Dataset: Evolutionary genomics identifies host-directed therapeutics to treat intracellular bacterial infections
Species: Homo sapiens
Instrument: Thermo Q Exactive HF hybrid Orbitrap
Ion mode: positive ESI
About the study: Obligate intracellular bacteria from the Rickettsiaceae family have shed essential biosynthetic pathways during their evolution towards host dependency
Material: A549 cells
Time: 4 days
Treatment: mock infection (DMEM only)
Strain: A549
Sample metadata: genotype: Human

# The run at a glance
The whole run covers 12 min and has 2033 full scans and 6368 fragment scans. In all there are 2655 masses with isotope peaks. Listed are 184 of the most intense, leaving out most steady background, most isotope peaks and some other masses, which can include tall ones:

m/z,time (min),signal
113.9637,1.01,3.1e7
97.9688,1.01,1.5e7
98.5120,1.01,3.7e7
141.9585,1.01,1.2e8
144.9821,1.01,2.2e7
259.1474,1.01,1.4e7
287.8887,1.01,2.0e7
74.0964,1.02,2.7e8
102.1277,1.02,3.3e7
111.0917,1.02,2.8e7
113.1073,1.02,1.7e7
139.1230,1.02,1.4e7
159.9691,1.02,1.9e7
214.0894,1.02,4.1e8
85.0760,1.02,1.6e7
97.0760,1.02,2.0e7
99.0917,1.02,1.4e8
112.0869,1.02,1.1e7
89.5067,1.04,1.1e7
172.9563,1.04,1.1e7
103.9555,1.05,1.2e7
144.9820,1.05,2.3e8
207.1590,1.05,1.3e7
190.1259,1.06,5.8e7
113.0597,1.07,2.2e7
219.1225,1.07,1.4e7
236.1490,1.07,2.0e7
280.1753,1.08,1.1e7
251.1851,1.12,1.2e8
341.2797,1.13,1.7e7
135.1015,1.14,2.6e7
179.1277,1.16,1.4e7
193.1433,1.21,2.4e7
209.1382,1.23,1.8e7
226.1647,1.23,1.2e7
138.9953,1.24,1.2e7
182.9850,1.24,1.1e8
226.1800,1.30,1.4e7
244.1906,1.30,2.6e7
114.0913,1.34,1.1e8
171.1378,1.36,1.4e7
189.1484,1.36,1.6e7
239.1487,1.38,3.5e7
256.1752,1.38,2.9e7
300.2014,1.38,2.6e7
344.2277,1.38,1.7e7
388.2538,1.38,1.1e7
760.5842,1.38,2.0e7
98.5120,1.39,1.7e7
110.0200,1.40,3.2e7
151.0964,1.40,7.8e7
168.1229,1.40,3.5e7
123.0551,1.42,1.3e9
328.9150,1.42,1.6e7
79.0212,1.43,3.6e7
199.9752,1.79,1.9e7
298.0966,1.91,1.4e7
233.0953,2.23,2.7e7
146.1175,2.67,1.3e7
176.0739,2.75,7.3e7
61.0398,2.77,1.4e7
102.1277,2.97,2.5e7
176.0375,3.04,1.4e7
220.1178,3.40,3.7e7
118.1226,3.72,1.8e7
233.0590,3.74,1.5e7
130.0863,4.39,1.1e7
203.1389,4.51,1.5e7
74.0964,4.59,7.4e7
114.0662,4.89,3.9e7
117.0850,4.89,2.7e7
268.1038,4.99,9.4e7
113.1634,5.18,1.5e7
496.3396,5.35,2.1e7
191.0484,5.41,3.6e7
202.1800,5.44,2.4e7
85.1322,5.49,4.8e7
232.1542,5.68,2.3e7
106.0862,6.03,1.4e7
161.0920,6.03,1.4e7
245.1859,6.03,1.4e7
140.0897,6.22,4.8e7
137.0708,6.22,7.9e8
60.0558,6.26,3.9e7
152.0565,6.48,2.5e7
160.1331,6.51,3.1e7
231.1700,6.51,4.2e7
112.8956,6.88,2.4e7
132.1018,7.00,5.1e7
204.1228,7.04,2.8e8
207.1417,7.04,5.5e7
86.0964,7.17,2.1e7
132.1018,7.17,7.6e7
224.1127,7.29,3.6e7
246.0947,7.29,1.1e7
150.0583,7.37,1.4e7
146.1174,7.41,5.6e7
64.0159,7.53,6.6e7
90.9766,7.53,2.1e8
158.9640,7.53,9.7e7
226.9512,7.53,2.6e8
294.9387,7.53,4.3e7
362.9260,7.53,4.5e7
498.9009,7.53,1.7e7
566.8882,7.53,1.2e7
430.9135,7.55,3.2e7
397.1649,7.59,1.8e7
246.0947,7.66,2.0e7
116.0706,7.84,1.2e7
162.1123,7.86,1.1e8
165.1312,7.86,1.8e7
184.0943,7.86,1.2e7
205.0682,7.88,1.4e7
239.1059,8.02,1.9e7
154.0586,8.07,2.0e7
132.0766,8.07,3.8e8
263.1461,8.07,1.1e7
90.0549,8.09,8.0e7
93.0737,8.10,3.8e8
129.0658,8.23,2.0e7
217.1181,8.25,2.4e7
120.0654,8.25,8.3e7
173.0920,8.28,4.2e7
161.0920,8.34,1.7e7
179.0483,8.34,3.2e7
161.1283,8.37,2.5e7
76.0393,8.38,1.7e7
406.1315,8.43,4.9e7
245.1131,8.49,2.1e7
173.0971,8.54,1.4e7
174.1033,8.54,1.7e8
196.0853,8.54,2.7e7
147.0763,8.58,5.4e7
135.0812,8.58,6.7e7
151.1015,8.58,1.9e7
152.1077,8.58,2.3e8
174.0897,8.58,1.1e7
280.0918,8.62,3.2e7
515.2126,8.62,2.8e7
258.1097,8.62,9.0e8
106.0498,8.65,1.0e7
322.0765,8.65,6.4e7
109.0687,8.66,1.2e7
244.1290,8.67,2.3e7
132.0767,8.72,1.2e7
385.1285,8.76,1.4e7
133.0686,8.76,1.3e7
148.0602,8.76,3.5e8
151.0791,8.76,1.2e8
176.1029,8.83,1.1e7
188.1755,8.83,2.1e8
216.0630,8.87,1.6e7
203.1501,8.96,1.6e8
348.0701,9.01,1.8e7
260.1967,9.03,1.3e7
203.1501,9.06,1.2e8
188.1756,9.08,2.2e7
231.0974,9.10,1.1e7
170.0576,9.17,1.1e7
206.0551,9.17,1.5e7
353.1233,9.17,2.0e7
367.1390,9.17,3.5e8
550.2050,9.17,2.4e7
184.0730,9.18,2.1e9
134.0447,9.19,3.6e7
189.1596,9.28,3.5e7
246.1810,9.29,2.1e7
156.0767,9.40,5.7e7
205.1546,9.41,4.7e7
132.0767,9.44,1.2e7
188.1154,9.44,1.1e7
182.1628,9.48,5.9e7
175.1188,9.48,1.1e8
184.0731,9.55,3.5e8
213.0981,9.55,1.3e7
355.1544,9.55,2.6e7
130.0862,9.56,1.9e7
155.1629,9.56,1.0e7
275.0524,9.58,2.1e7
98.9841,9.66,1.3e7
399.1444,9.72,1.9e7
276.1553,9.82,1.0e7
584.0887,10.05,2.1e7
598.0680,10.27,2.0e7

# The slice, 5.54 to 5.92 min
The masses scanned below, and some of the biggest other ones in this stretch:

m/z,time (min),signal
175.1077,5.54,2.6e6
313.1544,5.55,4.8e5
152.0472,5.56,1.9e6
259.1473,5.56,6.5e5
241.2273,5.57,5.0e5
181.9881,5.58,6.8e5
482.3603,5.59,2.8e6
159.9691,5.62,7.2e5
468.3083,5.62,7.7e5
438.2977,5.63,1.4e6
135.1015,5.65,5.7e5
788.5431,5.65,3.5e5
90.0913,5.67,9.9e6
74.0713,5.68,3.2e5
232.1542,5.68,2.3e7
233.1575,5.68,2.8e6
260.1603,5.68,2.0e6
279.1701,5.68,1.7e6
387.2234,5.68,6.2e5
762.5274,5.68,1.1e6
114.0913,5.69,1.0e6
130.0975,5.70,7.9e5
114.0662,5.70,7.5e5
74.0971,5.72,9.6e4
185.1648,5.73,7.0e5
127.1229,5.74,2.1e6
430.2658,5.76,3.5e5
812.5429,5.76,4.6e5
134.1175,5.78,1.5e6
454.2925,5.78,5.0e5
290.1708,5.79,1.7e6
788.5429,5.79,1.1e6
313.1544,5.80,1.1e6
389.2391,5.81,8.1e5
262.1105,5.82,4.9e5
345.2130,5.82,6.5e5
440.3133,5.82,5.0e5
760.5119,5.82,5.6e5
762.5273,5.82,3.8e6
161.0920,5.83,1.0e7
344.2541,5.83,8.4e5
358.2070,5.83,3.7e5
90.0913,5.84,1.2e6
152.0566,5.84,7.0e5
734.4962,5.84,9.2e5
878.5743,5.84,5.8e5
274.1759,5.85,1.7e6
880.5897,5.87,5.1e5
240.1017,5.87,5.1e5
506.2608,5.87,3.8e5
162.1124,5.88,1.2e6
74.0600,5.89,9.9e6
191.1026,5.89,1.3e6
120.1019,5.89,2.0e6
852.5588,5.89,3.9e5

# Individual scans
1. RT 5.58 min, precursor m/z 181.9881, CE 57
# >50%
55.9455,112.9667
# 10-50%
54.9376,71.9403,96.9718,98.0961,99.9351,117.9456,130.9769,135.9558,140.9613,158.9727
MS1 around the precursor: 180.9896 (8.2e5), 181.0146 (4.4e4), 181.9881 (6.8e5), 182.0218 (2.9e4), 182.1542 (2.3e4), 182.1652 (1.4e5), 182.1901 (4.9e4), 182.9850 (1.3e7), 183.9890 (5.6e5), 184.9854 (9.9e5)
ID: Reads as inorganic or metal-containing ion.

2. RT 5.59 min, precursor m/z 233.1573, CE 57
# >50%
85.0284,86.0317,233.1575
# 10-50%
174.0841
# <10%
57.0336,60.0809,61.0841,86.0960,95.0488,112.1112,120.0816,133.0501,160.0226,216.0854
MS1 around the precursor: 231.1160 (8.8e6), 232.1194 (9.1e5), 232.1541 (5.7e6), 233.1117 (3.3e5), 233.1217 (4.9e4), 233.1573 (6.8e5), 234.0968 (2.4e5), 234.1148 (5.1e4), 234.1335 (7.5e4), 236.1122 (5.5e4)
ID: The ion is C11H22NO4+. The selected precursor is its M+1 isotope peak.

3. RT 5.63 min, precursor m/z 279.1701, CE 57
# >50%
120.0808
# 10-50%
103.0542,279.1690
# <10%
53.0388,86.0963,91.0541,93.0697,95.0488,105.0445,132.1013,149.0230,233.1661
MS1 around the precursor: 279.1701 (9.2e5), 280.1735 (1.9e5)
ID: Tentatively 2-[[(2S)-2-amino-3-phenylpropanoyl]amino]hexanoic acid, CCCCC(NC(=O)C(N)Cc1ccccc1)C(=O)O or a related isomer (C15H22N2O3, [M+H]+). Class: Carboxylic acids and derivatives.
Peak formulas, by exact mass: 279.1690 precursor; 120.0808 C8H10N+ loss of C7H13NO3; 103.0542 C8H7+ loss of C7H16N2O3; 91.0541 C7H7+ loss of C8H16N2O3

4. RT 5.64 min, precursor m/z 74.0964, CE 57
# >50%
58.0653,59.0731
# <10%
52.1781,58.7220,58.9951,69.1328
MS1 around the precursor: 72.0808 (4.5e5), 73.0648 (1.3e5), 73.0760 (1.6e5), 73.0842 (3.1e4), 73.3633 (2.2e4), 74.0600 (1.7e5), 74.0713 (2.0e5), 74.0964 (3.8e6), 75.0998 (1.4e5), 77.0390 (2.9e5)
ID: The ion is C4H12N+. Class: Organonitrogen compounds. May be an in-source fragment.
Peak formulas, by exact mass: 58.0653 C3H8N+ loss of CH4

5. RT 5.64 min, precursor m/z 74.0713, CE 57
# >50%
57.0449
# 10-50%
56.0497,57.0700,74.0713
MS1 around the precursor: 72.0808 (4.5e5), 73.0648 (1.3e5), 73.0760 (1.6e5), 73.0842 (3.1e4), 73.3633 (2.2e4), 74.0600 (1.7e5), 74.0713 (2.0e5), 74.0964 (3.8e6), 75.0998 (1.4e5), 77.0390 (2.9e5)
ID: C2H8N3+; most likely C2H7N3 as [M+H]+. No structure assigned. The spectrum may be mixed.
Peak formulas, by exact mass: 74.0713 precursor; 57.0449 C2H5N2+ loss of NH3

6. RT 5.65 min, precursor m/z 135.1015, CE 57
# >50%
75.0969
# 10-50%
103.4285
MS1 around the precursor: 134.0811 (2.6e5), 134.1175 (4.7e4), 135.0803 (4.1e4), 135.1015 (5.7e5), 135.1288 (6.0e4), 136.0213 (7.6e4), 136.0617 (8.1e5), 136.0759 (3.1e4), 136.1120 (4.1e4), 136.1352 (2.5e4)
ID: The ion is C6H15O3+. This scan alone may not settle the call. Much of the strong signal is not assigned to this ion.

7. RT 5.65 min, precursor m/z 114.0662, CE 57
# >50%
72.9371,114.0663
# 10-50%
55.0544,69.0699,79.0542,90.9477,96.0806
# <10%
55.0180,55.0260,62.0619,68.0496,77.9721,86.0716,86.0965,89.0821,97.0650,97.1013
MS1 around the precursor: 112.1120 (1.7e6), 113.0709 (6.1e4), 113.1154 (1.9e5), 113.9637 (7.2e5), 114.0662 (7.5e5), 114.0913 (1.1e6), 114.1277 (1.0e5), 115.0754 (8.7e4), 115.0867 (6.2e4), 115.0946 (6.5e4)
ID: The ion is C4H8N3O+. The spectrum may be mixed.

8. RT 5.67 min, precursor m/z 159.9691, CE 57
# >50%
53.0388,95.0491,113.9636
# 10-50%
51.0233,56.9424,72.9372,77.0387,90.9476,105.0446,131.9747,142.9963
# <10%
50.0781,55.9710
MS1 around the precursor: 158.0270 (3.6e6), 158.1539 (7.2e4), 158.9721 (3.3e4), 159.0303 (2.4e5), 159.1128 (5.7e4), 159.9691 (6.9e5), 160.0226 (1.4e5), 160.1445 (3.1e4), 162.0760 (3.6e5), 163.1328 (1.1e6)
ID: Likely iron adduct ion: FeC3H6NO3+.

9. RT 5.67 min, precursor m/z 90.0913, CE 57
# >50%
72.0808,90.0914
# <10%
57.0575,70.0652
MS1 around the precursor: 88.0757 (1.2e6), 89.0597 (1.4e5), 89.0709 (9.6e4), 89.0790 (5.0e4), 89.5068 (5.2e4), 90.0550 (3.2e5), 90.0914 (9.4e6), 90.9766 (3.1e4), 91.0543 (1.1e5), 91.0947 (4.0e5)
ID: Likely Dimethylethanolamine, CN(C)CCO (C4H11NO, [M+H]+). Class: Organonitrogen compounds.
Ranked candidates for C4H11NO [M+H]+: Dimethylethanolamine, CN(C)CCO 0.77; something else 0.23
Peak formulas, by exact mass: 90.0914 precursor; 72.0808 C4H10N+ loss of H2O

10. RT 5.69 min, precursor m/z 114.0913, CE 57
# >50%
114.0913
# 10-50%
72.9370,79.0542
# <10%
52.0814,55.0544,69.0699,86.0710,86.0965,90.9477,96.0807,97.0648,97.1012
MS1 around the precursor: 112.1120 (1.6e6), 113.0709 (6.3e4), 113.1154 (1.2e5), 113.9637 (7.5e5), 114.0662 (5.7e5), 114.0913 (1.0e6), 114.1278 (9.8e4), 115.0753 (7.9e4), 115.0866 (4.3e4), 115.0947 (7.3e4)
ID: The ion is C6H12NO+. The spectrum may be mixed.
Peak formulas, by exact mass: 114.0913 precursor; 97.0648 C6H9O+ loss of NH3; 96.0807 C6H10N+ loss of H2O; 86.0965 C5H12N+ loss of CO; 79.0542 C6H7+ loss of H2O + NH3; 69.0699 C5H9+ loss of CH3NO; 55.0544 C4H7+ loss of C2H5NO

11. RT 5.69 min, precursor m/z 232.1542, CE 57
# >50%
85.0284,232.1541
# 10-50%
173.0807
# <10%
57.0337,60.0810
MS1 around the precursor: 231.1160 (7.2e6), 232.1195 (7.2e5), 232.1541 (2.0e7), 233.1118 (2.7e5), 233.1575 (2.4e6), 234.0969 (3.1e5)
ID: The ion is C11H22NO4+. Class: Fatty Acyls.
Peak formulas, by exact mass: 232.1541 precursor; 173.0807 C8H13O4+ loss of C3H9N; 85.0284 C4H5O2+ loss of C7H17NO2; 60.0810 C3H10N+ loss of C8H12O4

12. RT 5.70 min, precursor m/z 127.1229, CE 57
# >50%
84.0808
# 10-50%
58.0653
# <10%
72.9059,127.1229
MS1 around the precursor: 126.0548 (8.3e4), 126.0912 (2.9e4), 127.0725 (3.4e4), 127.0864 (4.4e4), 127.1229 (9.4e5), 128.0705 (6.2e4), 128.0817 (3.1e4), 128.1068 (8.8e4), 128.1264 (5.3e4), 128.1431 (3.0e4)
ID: C7H15N2+; most likely C7H14N2 as [M+H]+. No structure assigned.
Peak formulas, by exact mass: 127.1229 precursor; 84.0808 C5H10N+ loss of C2H5N; 58.0653 C3H8N+ loss of C4H7N

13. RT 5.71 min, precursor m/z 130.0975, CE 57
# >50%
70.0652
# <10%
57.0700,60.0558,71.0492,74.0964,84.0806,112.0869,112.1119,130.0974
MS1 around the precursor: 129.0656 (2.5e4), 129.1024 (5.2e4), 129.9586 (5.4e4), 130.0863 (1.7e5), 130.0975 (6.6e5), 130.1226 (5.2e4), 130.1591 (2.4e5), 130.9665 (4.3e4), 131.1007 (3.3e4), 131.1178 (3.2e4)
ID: C5H12N3O+; most likely C5H11N3O as [M+H]+. No structure assigned.
Ranked candidates for C5H11N3O [M+H]+: 4-guanidinobutanal, N=C(N)NCCCC=O 0.30; 2-hydroxypyrrolidine-1-carboximidamide, N=C(N)N1CCCC1O 0.15; something else 0.55
Peak formulas, by exact mass: 130.0974 precursor; 112.0869 C5H10N3+ loss of H2O; 74.0964 C4H12N+ loss of CN2O; 71.0492 C4H7O+ loss of CH5N3; 70.0652 C4H8N+ loss of CH4N2O; 57.0700 C4H9+ loss of CH3N3O

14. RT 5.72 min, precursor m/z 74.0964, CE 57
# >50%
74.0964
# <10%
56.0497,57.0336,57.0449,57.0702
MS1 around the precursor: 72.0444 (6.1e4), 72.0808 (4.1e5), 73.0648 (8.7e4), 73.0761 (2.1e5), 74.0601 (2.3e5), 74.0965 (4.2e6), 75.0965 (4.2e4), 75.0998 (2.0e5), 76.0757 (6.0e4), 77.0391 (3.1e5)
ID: The ion is C4H12N+. May be an in-source fragment.

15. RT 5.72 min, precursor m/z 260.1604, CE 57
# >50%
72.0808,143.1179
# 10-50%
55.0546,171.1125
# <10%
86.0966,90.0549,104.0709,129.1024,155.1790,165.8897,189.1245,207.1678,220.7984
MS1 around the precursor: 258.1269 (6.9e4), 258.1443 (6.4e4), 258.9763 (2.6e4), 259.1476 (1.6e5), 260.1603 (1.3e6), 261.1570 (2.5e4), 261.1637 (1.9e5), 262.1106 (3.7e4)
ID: Tentatively Val-Ala-Ala, CC(NC(=O)C(C)NC(=O)C(N)C(C)C)C(=O)O or a related isomer (C11H21N3O4, [M+H]+). Class: Polypeptides.
Peak formulas, by exact mass: 171.1125 C8H15N2O2+ loss of C3H7NO2; 143.1179 C7H15N2O+ loss of C4H7NO3; 129.1024 C6H13N2O+ loss of C5H9NO3; 90.0549 C3H8NO2+ loss of C8H14N2O2; 86.0966 C5H12N+ loss of C6H10N2O4; 72.0808 C4H10N+ loss of C7H12N2O4; 55.0546 C4H7+

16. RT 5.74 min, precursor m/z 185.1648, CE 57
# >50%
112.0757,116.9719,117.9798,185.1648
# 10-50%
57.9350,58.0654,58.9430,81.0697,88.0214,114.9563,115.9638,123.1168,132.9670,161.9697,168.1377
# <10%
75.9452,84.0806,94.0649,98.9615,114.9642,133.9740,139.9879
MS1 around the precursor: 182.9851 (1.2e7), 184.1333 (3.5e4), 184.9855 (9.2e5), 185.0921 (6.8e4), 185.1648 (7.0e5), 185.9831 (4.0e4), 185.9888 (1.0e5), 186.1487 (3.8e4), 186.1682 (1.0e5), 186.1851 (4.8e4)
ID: The ion is C10H21N2O+. Much of the strong signal is not assigned to this ion. The spectrum may be mixed.

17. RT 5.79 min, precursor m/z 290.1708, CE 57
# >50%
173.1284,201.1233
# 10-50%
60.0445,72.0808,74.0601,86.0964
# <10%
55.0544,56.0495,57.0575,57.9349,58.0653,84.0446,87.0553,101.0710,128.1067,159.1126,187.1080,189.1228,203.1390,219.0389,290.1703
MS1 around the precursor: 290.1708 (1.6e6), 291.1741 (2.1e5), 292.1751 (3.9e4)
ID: C12H24N3O5+; most likely C12H23N3O5 as [M+H]+. No structure assigned.
Ranked candidates for C12H23N3O5 [M+H]+: Ser-Ile-Ala, CCC(C)C(NC(=O)C(N)CO)C(=O)NC(C)C(=O)O 0.07; Leu-Ser-Ala, CC(C)CC(N)C(=O)NC(CO)C(=O)NC(C)C(=O)O 0.05; Ser-Leu-Ala, CC(C)CC(NC(=O)C(N)CO)C(=O)NC(C)C(=O)O 0.05; something else 0.83
Peak formulas, by exact mass: 290.1703 precursor; 201.1233 C9H17N2O3+ loss of C3H7NO2; 187.1080 C8H15N2O3+ loss of C4H9NO2; 173.1284 C8H17N2O2+ loss of C4H7NO3; 159.1126 C7H15N2O2+ loss of C5H9NO3; 128.1067 C7H14NO+ loss of C5H10N2O4; 101.0710 C4H9N2O+ loss of C8H15NO4; 86.0964 C5H12N+; 74.0601 C3H8NO+; 72.0808 C4H10N+; 60.0445 C2H6NO+; 56.0495 C3H6N+; 55.0544 C4H7+

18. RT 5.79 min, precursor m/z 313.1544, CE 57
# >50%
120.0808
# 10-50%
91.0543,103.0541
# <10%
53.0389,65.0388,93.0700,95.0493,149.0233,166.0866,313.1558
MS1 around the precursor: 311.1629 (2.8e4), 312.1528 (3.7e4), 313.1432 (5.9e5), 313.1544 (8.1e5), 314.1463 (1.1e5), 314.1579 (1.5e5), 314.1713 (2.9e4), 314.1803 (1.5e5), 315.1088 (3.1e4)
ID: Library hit: Phe-Phe; C18H20N2O3; [M+H]+; NC(Cc1ccccc1)C(=O)NC(Cc1ccccc1)C(=O)O. No standard was run, so an isomer is possible. Belongs to Organic acids and derivatives / Carboxylic acids and derivatives.
Peak formulas, by exact mass: 313.1558 precursor; 120.0808 C8H10N+ phenylalanine immonium; 103.0541 C8H7+; 95.0493 C6H7O+; 93.0700 C7H9+ from *Cc1ccccc1; 91.0543 C7H7+ benzyl/tropylium

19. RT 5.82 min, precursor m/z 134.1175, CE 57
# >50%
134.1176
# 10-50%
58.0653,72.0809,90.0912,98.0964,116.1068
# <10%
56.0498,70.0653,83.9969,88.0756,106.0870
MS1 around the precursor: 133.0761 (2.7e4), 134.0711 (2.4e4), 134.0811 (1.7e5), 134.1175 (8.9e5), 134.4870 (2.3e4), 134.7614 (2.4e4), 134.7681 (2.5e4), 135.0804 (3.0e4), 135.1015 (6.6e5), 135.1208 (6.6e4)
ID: C6H16NO2+; most likely C6H15NO2 as [M+H]+. No structure assigned.
Peak formulas, by exact mass: 134.1176 precursor; 116.1068 C6H14NO+ loss of H2O; 106.0870 C4H12NO2+ loss of C2H4; 98.0964 C6H12N+ loss of 2 H2O; 90.0912 C4H12NO+ loss of C2H4O; 88.0756 C4H10NO+ loss of C2H6O; 72.0809 C4H10N+ loss of C2H6O2; 70.0653 C4H8N+; 58.0653 C3H8N+ loss of C3H8O2; 56.0498 C3H6N+

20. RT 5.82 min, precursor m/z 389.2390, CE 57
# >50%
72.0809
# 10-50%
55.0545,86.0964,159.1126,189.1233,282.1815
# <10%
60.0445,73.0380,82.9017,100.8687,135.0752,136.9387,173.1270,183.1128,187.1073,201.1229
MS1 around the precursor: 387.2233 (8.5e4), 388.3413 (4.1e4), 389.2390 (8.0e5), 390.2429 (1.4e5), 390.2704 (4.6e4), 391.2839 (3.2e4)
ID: C17H33N4O6+; most likely C17H32N4O6 as [M+H]+. No structure assigned. Class: Polypeptides.
Ranked candidates for C17H32N4O6 [M+H]+: CC(C)CC(N)C(=O)NC(CO)C(=O)NC(C(=O)NC(C)C(=O)O)C(C)C (in silico) 0.13; something else 0.87
Peak formulas, by exact mass: 282.1815 C14H24N3O3+ loss of C3H9NO3; 201.1229 C9H17N2O3+ loss of C8H16N2O3; 189.1233 C8H17N2O3+; 187.1073 C8H15N2O3+; 183.1128 C9H15N2O2+; 159.1126 C7H15N2O2+; 86.0964 C5H12N+; 72.0809 C4H10N+; 60.0445 C2H6NO+; 55.0545 C4H7+

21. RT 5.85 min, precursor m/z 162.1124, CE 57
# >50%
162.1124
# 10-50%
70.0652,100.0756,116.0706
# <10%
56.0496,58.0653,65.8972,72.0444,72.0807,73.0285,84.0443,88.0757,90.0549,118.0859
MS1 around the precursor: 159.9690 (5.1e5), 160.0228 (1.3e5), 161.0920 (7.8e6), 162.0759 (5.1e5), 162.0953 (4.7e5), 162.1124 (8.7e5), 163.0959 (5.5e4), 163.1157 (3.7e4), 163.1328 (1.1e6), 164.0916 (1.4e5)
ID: The ion is C7H16NO3+.
Peak formulas, by exact mass: 162.1124 precursor; 118.0859 C5H12NO2+ loss of C2H4O; 116.0706 C5H10NO2+ loss of C2H6O; 100.0756 C5H10NO+ loss of C2H6O2; 90.0549 C3H8NO2+ loss of C4H8O; 88.0757 C4H10NO+ loss of C3H6O2; 84.0443 C4H6NO+; 73.0285 C3H5O2+ loss of C4H11NO; 72.0807 C4H10N+ loss of C3H6O3; 72.0444 C3H6NO+ loss of C4H10O2; 70.0652 C4H8N+ loss of C3H8O3; 58.0653 C3H8N+ loss of C4H8O3; 56.0496 C3H6N+ loss of C4H10O3

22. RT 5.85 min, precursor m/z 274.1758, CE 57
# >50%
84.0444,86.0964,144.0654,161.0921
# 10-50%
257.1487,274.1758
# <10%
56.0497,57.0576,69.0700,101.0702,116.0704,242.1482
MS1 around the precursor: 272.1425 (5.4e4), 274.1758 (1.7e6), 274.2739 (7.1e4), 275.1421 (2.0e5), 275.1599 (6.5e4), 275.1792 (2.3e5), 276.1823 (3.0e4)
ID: C12H24N3O4+; most likely C12H23N3O4 as [M+H]+. No structure assigned. Class: Carboxylic acids and derivatives.
Ranked candidates for C12H23N3O4 [M+H]+: COC(=O)C(CCC(N)=O)NC(=O)C(N)CC(C)C (in silico) 0.13; CCC(C)C(N)C(=O)NC(CCC(N)=O)C(=O)OC (in silico) 0.05; something else 0.82
Peak formulas, by exact mass: 274.1758 precursor; 257.1487 C12H21N2O4+ loss of NH3; 161.0921 C6H13N2O3+ loss of C6H11NO; 144.0654 C6H10NO3+ loss of C6H14N2O; 116.0704 C5H10NO2+ loss of C7H14N2O2; 86.0964 C5H12N+ loss of C7H12N2O4; 84.0444 C4H6NO+ loss of C8H18N2O3; 69.0700 C5H9+; 56.0497 C3H6N+

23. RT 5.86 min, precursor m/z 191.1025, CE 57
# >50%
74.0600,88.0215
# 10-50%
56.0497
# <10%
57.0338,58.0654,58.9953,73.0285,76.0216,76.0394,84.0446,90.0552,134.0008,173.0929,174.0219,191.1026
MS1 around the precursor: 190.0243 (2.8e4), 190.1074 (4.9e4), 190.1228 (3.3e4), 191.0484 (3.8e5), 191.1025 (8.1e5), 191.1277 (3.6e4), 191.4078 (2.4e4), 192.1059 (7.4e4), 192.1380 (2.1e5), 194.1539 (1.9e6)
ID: C7H15N2O4+; most likely C7H14N2O4 as [M+H]+. No structure assigned. Class: Carboxylic acids and derivatives.
Ranked candidates for C7H14N2O4 [M+H]+: H-thr-ala-oh, CC(NC(=O)C(N)C(C)O)C(=O)O 0.11; something else 0.89
Peak formulas, by exact mass: 191.1026 precursor; 90.0552 C3H8NO2+ loss of C4H7NO2; 84.0446 C4H6NO+ loss of C3H9NO3; 74.0600 C3H8NO+ loss of C4H7NO3; 73.0285 C3H5O2+ loss of C4H10N2O2; 57.0338 C3H5O+ loss of C4H10N2O3; 56.0497 C3H6N+ loss of C4H9NO4

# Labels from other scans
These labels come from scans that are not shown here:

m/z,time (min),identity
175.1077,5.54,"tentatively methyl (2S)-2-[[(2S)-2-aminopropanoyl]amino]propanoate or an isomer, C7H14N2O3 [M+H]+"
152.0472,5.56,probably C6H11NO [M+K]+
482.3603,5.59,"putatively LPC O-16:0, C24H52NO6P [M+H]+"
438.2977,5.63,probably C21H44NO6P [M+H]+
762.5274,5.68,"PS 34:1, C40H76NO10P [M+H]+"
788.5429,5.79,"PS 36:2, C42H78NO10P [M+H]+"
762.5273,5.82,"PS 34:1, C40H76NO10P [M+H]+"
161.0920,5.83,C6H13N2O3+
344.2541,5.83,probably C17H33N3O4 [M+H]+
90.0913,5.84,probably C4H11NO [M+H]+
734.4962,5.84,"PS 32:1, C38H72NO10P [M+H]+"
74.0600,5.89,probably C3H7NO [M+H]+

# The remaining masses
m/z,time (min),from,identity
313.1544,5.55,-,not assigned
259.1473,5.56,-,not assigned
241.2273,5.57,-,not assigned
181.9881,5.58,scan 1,probably an inorganic or metal-containing ion
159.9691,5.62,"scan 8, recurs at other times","probably an iron adduct ion (perhaps background, or a peak's tail)"
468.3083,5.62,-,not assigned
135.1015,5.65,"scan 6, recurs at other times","probably C6H15O3+ (the spectrum may be mixed) (perhaps background, or a peak's tail)"
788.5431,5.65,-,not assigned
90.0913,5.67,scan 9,"likely Dimethylethanolamine, C4H11NO [M+H]+"
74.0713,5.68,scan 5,probably C2H7N3 [M+H]+ (the spectrum may be mixed)
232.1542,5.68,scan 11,C11H22NO4+
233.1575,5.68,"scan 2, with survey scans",probably an isotope peak of 232.1542
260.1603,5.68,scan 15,"tentatively Val-Ala-Ala or an isomer, C11H21N3O4 [M+H]+"
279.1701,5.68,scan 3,"tentatively 2-[[(2S)-2-amino-3-phenylpropanoyl]amino]hexanoic acid or an isomer, C15H22N2O3 [M+H]+"
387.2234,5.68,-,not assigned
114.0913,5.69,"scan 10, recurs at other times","C6H12NO+ (the spectrum may be mixed) (perhaps background, or a peak's tail)"
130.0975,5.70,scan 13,probably C5H11N3O [M+H]+
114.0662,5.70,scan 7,probably C4H8N3O+ (the spectrum may be mixed)
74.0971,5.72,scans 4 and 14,C4H12N+
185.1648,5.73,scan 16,probably C10H21N2O+ (the spectrum may be mixed)
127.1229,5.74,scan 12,probably C7H14N2 [M+H]+
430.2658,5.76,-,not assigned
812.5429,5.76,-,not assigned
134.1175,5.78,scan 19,probably C6H15NO2 [M+H]+
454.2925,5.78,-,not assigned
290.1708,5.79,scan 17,probably C12H23N3O5 [M+H]+
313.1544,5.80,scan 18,"putatively Phe-Phe, C18H20N2O3 [M+H]+"
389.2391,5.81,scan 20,probably C17H32N4O6 [M+H]+
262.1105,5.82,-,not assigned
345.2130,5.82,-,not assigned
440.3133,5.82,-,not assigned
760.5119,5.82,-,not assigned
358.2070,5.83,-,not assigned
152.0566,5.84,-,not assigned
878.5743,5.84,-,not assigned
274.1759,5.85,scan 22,probably C12H23N3O4 [M+H]+
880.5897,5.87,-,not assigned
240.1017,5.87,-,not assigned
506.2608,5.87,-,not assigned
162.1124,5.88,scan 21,C7H16NO3+
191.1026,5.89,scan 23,probably C7H14N2O4 [M+H]+
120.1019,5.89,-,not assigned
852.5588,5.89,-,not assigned